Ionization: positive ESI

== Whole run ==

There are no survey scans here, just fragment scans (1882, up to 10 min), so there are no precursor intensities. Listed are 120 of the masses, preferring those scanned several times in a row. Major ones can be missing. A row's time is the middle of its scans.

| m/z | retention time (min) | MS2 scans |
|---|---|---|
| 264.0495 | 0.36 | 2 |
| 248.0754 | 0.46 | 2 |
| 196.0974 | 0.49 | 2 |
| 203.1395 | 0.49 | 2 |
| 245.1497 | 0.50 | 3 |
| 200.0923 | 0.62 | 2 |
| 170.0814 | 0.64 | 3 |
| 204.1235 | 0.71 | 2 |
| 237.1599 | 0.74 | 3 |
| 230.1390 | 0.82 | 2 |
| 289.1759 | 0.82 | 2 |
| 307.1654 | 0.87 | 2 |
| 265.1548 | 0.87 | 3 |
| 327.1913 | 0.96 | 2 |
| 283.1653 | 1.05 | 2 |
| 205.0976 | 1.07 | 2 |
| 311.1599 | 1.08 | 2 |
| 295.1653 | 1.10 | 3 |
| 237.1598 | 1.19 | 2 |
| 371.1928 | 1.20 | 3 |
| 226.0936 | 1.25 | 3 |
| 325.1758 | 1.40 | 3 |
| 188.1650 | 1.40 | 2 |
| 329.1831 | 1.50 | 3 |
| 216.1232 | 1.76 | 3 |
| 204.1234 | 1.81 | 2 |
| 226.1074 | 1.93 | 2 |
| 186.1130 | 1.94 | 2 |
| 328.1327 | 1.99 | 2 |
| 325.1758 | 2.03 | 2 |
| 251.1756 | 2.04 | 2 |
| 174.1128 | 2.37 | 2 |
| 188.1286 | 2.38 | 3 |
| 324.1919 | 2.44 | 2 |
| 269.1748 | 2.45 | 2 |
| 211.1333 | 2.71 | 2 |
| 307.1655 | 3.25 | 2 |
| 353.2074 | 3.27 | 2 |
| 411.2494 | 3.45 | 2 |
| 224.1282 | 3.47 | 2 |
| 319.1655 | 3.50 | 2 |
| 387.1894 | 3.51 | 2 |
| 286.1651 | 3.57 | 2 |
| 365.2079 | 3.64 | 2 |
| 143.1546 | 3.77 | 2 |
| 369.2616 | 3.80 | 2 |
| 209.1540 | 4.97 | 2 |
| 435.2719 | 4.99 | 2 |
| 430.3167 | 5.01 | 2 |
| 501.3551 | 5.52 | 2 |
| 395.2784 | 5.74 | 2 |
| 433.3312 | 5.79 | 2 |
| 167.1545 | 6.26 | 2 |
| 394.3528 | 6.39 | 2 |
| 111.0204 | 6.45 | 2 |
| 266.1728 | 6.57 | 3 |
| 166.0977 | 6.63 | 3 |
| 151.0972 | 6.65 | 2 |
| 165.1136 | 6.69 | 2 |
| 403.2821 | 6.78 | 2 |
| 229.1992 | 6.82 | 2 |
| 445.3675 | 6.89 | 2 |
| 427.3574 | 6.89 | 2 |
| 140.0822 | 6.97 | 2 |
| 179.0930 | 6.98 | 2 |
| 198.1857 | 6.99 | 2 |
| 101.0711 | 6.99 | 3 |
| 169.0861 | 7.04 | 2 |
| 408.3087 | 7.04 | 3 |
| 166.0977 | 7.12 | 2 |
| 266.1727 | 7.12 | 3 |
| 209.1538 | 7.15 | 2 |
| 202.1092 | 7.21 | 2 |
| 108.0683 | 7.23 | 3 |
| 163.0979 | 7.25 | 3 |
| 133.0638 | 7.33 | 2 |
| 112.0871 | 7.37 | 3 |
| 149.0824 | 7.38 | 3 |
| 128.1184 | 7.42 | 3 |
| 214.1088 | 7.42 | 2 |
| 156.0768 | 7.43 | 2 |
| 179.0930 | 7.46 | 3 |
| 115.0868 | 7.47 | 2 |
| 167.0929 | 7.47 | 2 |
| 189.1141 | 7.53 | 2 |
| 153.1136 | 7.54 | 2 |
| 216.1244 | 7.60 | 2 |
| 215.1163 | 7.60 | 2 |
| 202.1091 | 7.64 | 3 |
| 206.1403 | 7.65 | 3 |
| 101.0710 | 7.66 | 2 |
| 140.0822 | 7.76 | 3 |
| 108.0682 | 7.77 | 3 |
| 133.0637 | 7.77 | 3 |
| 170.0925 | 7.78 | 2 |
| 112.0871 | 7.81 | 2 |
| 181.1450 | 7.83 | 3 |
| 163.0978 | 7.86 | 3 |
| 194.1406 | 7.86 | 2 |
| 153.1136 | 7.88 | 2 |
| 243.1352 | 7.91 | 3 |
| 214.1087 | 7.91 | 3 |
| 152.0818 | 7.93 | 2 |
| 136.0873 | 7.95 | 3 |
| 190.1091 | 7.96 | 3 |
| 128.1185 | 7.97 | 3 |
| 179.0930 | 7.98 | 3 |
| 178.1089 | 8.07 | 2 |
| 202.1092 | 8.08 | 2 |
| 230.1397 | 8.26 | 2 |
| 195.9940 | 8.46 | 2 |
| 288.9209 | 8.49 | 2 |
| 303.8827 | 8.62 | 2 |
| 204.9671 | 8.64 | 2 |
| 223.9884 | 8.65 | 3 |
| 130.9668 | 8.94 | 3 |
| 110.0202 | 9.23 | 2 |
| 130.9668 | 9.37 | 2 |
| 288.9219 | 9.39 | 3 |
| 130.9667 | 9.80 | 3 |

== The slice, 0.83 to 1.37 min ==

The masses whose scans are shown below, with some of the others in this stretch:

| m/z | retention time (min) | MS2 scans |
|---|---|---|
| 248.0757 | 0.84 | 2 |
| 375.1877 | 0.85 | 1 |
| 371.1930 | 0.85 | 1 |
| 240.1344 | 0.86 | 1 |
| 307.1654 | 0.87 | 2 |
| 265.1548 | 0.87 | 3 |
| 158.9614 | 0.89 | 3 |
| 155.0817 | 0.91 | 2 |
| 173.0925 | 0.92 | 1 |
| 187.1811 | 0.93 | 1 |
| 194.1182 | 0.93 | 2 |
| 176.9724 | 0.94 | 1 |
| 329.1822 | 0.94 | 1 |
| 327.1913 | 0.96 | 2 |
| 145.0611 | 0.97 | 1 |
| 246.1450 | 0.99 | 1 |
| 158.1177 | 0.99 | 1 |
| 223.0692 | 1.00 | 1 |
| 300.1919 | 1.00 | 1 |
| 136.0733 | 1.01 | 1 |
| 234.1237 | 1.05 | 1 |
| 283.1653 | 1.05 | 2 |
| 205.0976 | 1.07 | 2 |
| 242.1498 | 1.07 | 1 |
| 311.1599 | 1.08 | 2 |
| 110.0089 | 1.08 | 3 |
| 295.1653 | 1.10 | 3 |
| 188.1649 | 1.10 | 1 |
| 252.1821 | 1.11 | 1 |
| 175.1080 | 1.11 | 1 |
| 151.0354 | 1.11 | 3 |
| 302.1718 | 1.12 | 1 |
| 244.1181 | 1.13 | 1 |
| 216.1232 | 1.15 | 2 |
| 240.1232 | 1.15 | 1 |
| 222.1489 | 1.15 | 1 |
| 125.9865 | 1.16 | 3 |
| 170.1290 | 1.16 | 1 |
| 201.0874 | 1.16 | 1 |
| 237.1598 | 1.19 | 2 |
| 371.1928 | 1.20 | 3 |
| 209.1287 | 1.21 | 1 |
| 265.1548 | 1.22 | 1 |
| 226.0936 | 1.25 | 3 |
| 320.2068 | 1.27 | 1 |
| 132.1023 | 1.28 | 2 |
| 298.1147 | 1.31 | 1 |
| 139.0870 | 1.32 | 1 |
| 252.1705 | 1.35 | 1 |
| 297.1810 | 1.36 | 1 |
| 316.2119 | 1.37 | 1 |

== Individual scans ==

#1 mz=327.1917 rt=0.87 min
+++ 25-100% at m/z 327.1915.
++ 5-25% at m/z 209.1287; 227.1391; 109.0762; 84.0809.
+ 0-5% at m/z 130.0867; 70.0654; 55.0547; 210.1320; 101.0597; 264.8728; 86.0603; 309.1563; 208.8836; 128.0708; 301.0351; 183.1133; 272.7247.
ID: C16H27N2O5+; most likely C16H26N2O5 as [M+H]+. No structure assigned. This scan alone may not settle the call. Confidence 0.75.
Annotated peaks: 55.0547 C4H7+ | 70.0654 C4H8N+ | 84.0809 C5H10N+ | 86.0603 C4H8NO+ | 101.0597 C5H9O2+ | 109.0762 C6H9N2+ | 128.0708 C6H10NO2+ (loss of C10H17NO3) | 130.0867 C6H12NO2+ (loss of C10H15NO3) | 183.1133 C9H15N2O2+ (loss of C7H12O3) | 209.1287 C11H17N2O2+ (loss of C5H10O3) | 227.1391 C11H19N2O3+ (loss of C5H8O2) | 309.1563 C16H23NO5+• | 327.1915 C16H27N2O5+ (precursor)
Possible structures for C16H26N2O5 [M+H]+ (probability): 0.31 CC(C)(C)OC(=O)N1CCCC(C(=O)N2CCCC2C(=O)O)C1 | 0.69 none of these

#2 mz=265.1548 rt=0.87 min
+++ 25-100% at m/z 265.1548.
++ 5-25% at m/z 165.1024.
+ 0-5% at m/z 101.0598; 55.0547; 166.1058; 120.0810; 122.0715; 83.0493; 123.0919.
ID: Composition C14H21N2O3+; not identified further. Confidence 0.99.
Annotated peaks: 55.0547 C4H7+ | 83.0493 C5H7O+ (loss of C9H14N2O2) | 101.0598 C5H9O2+ (loss of C9H12N2O) | 120.0810 C8H10N+ (loss of C6H11NO3) | 165.1024 C9H13N2O+ (loss of C5H8O2) | 265.1548 C14H21N2O3+ (precursor)

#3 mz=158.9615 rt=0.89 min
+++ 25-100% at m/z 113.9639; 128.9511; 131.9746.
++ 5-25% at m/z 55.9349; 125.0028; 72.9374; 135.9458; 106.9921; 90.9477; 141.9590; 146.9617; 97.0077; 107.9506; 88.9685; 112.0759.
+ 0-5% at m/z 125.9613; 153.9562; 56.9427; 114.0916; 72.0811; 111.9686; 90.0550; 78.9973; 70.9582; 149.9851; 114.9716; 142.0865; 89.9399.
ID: Reads as salt cluster ion. Confidence 0.80.

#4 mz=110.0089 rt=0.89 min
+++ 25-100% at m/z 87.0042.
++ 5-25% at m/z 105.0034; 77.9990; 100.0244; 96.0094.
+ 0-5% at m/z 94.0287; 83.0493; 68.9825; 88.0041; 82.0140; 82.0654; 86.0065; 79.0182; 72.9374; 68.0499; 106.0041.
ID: Reads as magnesium adduct ion (MgC3H4NO2+). Confidence 0.94.

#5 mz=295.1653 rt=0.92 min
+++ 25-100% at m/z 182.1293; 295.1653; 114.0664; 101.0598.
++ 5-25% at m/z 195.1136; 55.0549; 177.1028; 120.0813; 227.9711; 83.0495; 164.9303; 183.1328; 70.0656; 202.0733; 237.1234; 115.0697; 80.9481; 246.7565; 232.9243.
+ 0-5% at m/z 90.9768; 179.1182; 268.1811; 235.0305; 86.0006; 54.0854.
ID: Composition C15H23N2O4+; not identified further. This scan alone may not settle the call.

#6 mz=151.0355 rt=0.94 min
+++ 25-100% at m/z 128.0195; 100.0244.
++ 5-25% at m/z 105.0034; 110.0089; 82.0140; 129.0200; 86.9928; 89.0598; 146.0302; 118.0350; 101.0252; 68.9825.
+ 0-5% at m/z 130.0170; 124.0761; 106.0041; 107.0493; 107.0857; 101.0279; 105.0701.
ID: Reads as magnesium adduct ion (MgC5H7N2O2+). Confidence 0.79.

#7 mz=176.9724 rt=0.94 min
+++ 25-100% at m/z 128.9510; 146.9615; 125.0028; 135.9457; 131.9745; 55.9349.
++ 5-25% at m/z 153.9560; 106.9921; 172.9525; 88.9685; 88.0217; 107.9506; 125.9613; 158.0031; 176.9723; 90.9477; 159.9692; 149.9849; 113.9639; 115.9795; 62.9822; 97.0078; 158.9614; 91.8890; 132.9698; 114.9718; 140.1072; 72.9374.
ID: Reads as inorganic or metal-containing ion. Confidence 0.80.

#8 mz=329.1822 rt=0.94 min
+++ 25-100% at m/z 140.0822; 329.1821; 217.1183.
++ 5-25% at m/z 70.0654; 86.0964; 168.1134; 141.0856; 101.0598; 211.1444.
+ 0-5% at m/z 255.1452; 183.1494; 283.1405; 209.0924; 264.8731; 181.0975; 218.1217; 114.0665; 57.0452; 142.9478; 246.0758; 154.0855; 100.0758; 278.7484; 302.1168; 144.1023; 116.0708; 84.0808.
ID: Best ion formula, uncertain: C14H25N4O5+. Confidence 0.61.
Annotated peaks: 70.0654 C4H8N+ | 86.0964 C5H12N+ | 101.0598 C5H9O2+ | 140.0822 C6H10N3O+ (loss of C8H15NO4) | 168.1134 C8H14N3O+ (loss of C6H11NO4) | 183.1494 C10H19N2O+ (loss of C4H6N2O4) | 209.0924 C10H13N2O3+ (loss of C4H12N2O2) | 211.1444 C11H19N2O2+ (loss of C3H6N2O3) | 217.1183 C9H17N2O4+ (loss of C5H8N2O) | 255.1452 C11H19N4O3+ (loss of C3H6O2) | 283.1405 C12H19N4O4+ (loss of C2H6O) | 329.1821 C14H25N4O5+ (precursor)

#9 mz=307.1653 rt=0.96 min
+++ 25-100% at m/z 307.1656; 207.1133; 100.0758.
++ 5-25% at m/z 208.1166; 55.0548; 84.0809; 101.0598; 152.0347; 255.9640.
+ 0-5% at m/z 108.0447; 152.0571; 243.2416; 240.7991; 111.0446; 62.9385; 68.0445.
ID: Best ion formula, uncertain: C16H23N2O4+. Another ion of the same compound would help confirm this. Confidence 0.57.
Annotated peaks: 55.0548 C4H7+ | 84.0809 C5H10N+ | 100.0758 C5H10NO+ | 101.0598 C5H9O2+ | 108.0447 C6H6NO+ (loss of C10H17NO3) | 111.0446 C6H7O2+ (loss of C10H16N2O2) | 152.0347 C7H6NO3+ (loss of C9H17NO) | 207.1133 C11H15N2O2+ (loss of C5H8O2) | 307.1656 C16H23N2O4+ (precursor)

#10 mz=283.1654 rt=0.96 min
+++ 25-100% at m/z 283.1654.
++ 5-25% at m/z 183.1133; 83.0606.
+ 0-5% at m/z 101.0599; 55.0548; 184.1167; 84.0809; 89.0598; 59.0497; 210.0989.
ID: Best ion formula, uncertain: C14H23N2O4+. Confidence 0.62.
Annotated peaks: 55.0548 C4H7+ | 83.0606 C4H7N2+ | 84.0809 C5H10N+ (loss of C9H13NO4) | 101.0599 C5H9O2+ (loss of C9H14N2O2) | 183.1133 C9H15N2O2+ (loss of C5H8O2) | 283.1654 C14H23N2O4+ (precursor)
Possible structures for C14H23N2O4 [M]+ (probability): 0.16 Cc1n(CCCCC(=O)O)cc[n+]1CCCCC(=O)O (in silico) | 0.84 none of these

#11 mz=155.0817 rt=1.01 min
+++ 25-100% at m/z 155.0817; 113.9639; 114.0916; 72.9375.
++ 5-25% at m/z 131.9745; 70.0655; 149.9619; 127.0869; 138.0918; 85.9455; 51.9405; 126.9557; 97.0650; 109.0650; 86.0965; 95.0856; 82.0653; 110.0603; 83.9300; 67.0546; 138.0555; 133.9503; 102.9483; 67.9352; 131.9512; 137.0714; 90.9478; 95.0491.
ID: C7H11N2O2+; most likely C7H10N2O2 as [M+H]+. No structure assigned. Much of the strong signal is not assigned to this ion.

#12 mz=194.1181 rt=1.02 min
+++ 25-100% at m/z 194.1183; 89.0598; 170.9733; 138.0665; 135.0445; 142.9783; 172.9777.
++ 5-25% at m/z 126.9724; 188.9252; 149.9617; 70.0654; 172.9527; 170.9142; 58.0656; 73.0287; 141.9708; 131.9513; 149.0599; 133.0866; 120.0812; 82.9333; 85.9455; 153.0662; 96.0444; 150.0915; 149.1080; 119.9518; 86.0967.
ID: Composition C11H16NO2+; not identified further. This scan alone may not settle the call.

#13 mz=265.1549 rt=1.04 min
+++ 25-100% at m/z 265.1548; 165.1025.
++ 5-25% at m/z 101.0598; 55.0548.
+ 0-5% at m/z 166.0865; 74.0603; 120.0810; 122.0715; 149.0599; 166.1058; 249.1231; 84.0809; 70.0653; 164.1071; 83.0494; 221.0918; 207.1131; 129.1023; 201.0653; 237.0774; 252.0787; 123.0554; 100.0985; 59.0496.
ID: Composition C14H21N2O3+; not identified further. Confidence 0.99.
Annotated peaks: 55.0548 C4H7+ | 70.0653 C4H8N+ (loss of C10H13NO3) | 74.0603 C3H8NO+ (loss of C11H13NO2) | 83.0494 C5H7O+ (loss of C9H14N2O2) | 84.0809 C5H10N+ (loss of C9H11NO3) | 101.0598 C5H9O2+ (loss of C9H12N2O) | 120.0810 C8H10N+ (loss of C6H11NO3) | 149.0599 C9H9O2+ (loss of C5H12N2O) | 164.1071 C10H14NO+ (loss of C4H7NO2) | 165.1025 C9H13N2O+ (loss of C5H8O2) | 166.0865 C9H12NO2+ (loss of C5H9NO) | 207.1131 C11H15N2O2+ (loss of C3H6O) | 221.0918 C11H13N2O3+ (loss of C3H8) | 249.1231 C13H17N2O3+ (loss of CH4) | 265.1548 C14H21N2O3+ (precursor)

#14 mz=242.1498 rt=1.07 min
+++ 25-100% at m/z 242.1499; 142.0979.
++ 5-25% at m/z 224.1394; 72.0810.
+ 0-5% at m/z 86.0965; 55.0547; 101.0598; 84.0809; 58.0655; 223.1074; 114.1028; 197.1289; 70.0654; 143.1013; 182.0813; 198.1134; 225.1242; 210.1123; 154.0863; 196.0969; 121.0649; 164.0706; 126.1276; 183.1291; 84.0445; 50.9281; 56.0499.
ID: C11H20N3O3+; most likely C11H19N3O3 as [M+H]+. No structure assigned. Confidence 0.71.
Annotated peaks: 55.0547 C4H7+ (loss of C7H13N3O3) | 58.0655 C3H8N+ (loss of C8H12N2O3) | 70.0654 C4H8N+ (loss of C7H12N2O3) | 72.0810 C4H10N+ (loss of C7H10N2O3) | 84.0809 C5H10N+ (loss of C6H10N2O3) | 86.0965 C5H12N+ (loss of C6H8N2O3) | 101.0598 C5H9O2+ (loss of C6H11N3O) | 114.1028 C5H12N3+ (loss of C6H8O3) | 142.0979 C6H12N3O+ (loss of C5H8O2) | 182.0813 C9H12NO3+ (loss of C2H8N2) | 197.1289 C10H17N2O2+ (loss of CH3NO) | 198.1134 C10H16NO3+ (loss of CH4N2) | 224.1394 C11H18N3O2+ (loss of H2O) | 225.1242 C11H17N2O3+ (loss of NH3) | 242.1499 C11H20N3O3+ (precursor)

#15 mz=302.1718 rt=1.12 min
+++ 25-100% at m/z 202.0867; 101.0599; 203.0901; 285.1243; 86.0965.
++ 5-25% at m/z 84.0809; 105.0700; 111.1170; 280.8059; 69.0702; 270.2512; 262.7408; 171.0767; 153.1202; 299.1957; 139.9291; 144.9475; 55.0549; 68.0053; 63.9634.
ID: Best ion formula, uncertain: C16H25NNaO3+. Another ion of the same compound would help confirm this.

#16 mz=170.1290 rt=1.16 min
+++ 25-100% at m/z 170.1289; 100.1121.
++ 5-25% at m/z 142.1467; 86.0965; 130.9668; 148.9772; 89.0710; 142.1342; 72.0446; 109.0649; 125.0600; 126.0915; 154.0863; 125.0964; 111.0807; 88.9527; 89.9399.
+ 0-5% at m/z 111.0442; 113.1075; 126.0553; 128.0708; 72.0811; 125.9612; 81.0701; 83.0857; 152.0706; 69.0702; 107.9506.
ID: Best ion formula, uncertain: C8H16N3O+. This spectrum alone may not be enough to confirm it. Confidence 0.82.
Annotated peaks: 69.0702 C5H9+ (loss of C3H7N3O) | 72.0446 C3H6NO+ (loss of C5H10N2) | 72.0811 C4H10N+ (loss of C4H6N2O) | 81.0701 C6H9+ (loss of C2H7N3O) | 83.0857 C6H11+ (loss of C2H5N3O) | 86.0965 C5H12N+ (loss of C3H4N2O) | 89.0710 C3H9N2O+ (loss of C5H7N) | 100.1121 C6H14N+ (loss of C2H2N2O) | 109.0649 C7H9O+ (loss of CH7N3) | 111.0807 C7H11O+ (loss of CH5N3) | 113.1075 C6H13N2+ (loss of C2H3NO) | 126.0915 C7H12NO+ (loss of CH4N2) | 142.1342 C7H16N3+ (loss of CO) | 170.1289 C8H16N3O+ (precursor)
Possible structures for C8H15N3O [M+H]+ (probability): 0.35 2-amino-4-pentyl-1,4-dihydroimidazol-5-one, CCCCCC1N=C(N)NC1=O | 0.03 2-amino-4-methyl-4-(2-methylpropyl)-1H-imidazol-5-one, CC(C)CC1(C)N=C(N)NC1=O | 0.62 none of these

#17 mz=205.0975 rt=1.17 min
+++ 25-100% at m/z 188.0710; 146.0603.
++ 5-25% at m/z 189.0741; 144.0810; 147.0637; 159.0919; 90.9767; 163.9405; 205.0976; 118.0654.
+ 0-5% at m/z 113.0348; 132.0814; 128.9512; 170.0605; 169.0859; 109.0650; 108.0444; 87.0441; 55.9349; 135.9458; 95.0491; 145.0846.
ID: Level 3: C11H12N2O2 | [M+H]+ | Tryptophan or isomer | NC(Cc1c[nH]c2ccccc12)C(=O)O The spectrum does not separate it from O=C(O)CNCc1c[nH]c2ccccc12. Class: Organoheterocyclic compounds / Indoles and derivatives.
Annotated peaks: 118.0654 C8H8N+ (loss of C3H5NO2) | 132.0814 C9H10N+ (loss of C2H3NO2) | 144.0810 C10H10N+ (loss of CH3NO2) | 146.0603 C9H8NO+ (loss of C2H5NO) | 159.0919 C10H11N2+ (loss of CH2O2) | 170.0605 C11H8NO+ (loss of H2O + NH3) | 188.0710 C11H10NO2+ (loss of NH3) | 205.0976 C11H13N2O2+ (precursor)

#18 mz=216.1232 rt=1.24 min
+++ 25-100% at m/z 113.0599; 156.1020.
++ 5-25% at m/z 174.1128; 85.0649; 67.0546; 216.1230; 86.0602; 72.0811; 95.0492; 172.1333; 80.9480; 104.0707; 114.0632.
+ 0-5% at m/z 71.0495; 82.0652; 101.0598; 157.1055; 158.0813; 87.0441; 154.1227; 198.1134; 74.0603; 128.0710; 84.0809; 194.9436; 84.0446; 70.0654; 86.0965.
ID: Composition C10H18NO4+; not identified further. Confidence 1.00.
Annotated peaks: 67.0546 C5H7+ (loss of C5H11NO4) | 71.0495 C4H7O+ (loss of C6H11NO3) | 72.0811 C4H10N+ (loss of C6H8O4) | 82.0652 C5H8N+ (loss of C5H10O4) | 85.0649 C5H9O+ (loss of C5H9NO3) | 86.0602 C4H8NO+ (loss of C6H10O3) | 95.0492 C6H7O+ (loss of C4H11NO3) | 101.0598 C5H9O2+ (loss of C5H9NO2) | 104.0707 C4H10NO2+ (loss of C6H8O2) | 113.0599 C6H9O2+ (loss of C4H9NO2) | 156.1020 C8H14NO2+ (loss of C2H4O2) | 172.1333 C9H18NO2+ (loss of CO2) | 174.1128 C8H16NO3+ (loss of C2H2O) | 216.1230 C10H18NO4+ (precursor)

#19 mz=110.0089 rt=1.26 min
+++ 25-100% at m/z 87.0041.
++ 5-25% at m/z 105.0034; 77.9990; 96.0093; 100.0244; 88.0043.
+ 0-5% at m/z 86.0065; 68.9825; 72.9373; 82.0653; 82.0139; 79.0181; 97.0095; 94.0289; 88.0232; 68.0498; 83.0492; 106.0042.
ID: Reads as magnesium adduct ion (MgC3H4NO2+). Confidence 0.94.

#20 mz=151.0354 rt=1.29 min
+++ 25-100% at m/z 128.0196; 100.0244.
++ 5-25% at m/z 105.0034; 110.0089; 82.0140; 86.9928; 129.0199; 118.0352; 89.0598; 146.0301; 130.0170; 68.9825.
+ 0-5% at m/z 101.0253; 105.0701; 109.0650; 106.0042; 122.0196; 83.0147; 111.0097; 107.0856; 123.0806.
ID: Reads as magnesium adduct ion (MgC5H7N2O2+). Confidence 0.79.

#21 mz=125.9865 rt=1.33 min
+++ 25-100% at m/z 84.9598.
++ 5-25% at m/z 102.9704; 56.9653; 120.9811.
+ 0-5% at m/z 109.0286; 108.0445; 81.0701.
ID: Reads as calcium adduct ion (CaC3H4NO2+). Confidence 0.65.

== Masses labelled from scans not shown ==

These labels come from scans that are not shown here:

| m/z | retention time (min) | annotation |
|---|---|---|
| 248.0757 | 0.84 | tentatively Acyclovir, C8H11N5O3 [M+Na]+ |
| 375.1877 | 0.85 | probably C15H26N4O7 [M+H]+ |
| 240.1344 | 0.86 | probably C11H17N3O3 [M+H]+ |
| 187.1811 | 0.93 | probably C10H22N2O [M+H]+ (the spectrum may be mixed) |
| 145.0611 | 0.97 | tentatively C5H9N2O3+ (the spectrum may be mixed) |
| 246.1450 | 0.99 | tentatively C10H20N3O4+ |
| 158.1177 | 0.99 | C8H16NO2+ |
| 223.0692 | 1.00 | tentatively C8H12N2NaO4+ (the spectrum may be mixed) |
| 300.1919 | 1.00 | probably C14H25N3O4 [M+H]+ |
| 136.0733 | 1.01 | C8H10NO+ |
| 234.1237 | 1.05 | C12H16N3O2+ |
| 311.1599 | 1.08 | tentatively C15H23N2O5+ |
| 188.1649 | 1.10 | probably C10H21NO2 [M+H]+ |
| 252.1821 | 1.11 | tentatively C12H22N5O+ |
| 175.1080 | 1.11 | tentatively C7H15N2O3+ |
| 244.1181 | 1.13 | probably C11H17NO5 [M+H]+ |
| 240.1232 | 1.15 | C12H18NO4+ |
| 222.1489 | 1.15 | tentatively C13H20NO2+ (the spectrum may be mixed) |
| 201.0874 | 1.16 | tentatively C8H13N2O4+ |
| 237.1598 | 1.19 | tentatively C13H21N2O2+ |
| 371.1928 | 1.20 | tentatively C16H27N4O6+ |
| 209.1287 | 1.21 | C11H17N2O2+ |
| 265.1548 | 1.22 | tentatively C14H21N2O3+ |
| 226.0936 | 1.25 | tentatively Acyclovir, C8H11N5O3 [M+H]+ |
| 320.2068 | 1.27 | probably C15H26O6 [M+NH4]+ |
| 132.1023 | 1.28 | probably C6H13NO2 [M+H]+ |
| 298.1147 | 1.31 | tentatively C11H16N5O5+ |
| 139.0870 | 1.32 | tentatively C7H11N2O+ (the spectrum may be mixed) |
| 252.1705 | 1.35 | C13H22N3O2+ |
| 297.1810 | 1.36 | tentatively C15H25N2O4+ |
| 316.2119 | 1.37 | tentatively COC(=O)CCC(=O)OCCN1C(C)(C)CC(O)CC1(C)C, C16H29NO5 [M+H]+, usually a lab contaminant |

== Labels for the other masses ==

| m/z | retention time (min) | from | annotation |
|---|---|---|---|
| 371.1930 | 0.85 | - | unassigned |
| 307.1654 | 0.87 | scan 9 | tentatively C16H23N2O4+ |
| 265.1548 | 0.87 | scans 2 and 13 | C14H21N2O3+ |
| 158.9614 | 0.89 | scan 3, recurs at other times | probably a salt cluster ion (perhaps background, or a peak's tail) |
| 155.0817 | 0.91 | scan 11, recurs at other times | probably C7H10N2O2 [M+H]+ (the spectrum may be mixed) (perhaps background, or a peak's tail) |
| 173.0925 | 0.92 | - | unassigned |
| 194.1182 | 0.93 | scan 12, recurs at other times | probably C11H16NO2+ (perhaps background, or a peak's tail) |
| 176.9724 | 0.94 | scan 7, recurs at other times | probably an inorganic or metal-containing ion (perhaps background, or a peak's tail) |
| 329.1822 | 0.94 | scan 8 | tentatively C14H25N4O5+ |
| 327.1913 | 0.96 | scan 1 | probably C16H26N2O5 [M+H]+ |
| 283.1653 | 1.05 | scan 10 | tentatively C14H23N2O4+ |
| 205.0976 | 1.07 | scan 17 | tentatively Tryptophan or an isomer, C11H12N2O2 [M+H]+ |
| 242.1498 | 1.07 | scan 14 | probably C11H19N3O3 [M+H]+ |
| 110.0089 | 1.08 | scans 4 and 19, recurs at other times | probably a magnesium adduct ion (perhaps background, or a peak's tail) |
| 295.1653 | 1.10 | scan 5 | probably C15H23N2O4+ |
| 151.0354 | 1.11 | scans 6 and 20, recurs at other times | probably a magnesium adduct ion (perhaps background, or a peak's tail) |
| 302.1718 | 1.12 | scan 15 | tentatively C16H25NNaO3+ |
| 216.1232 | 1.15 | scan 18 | C10H18NO4+ |
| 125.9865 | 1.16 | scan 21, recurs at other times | probably a calcium adduct ion (perhaps background, or a peak's tail) |
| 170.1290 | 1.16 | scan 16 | tentatively C8H16N3O+ |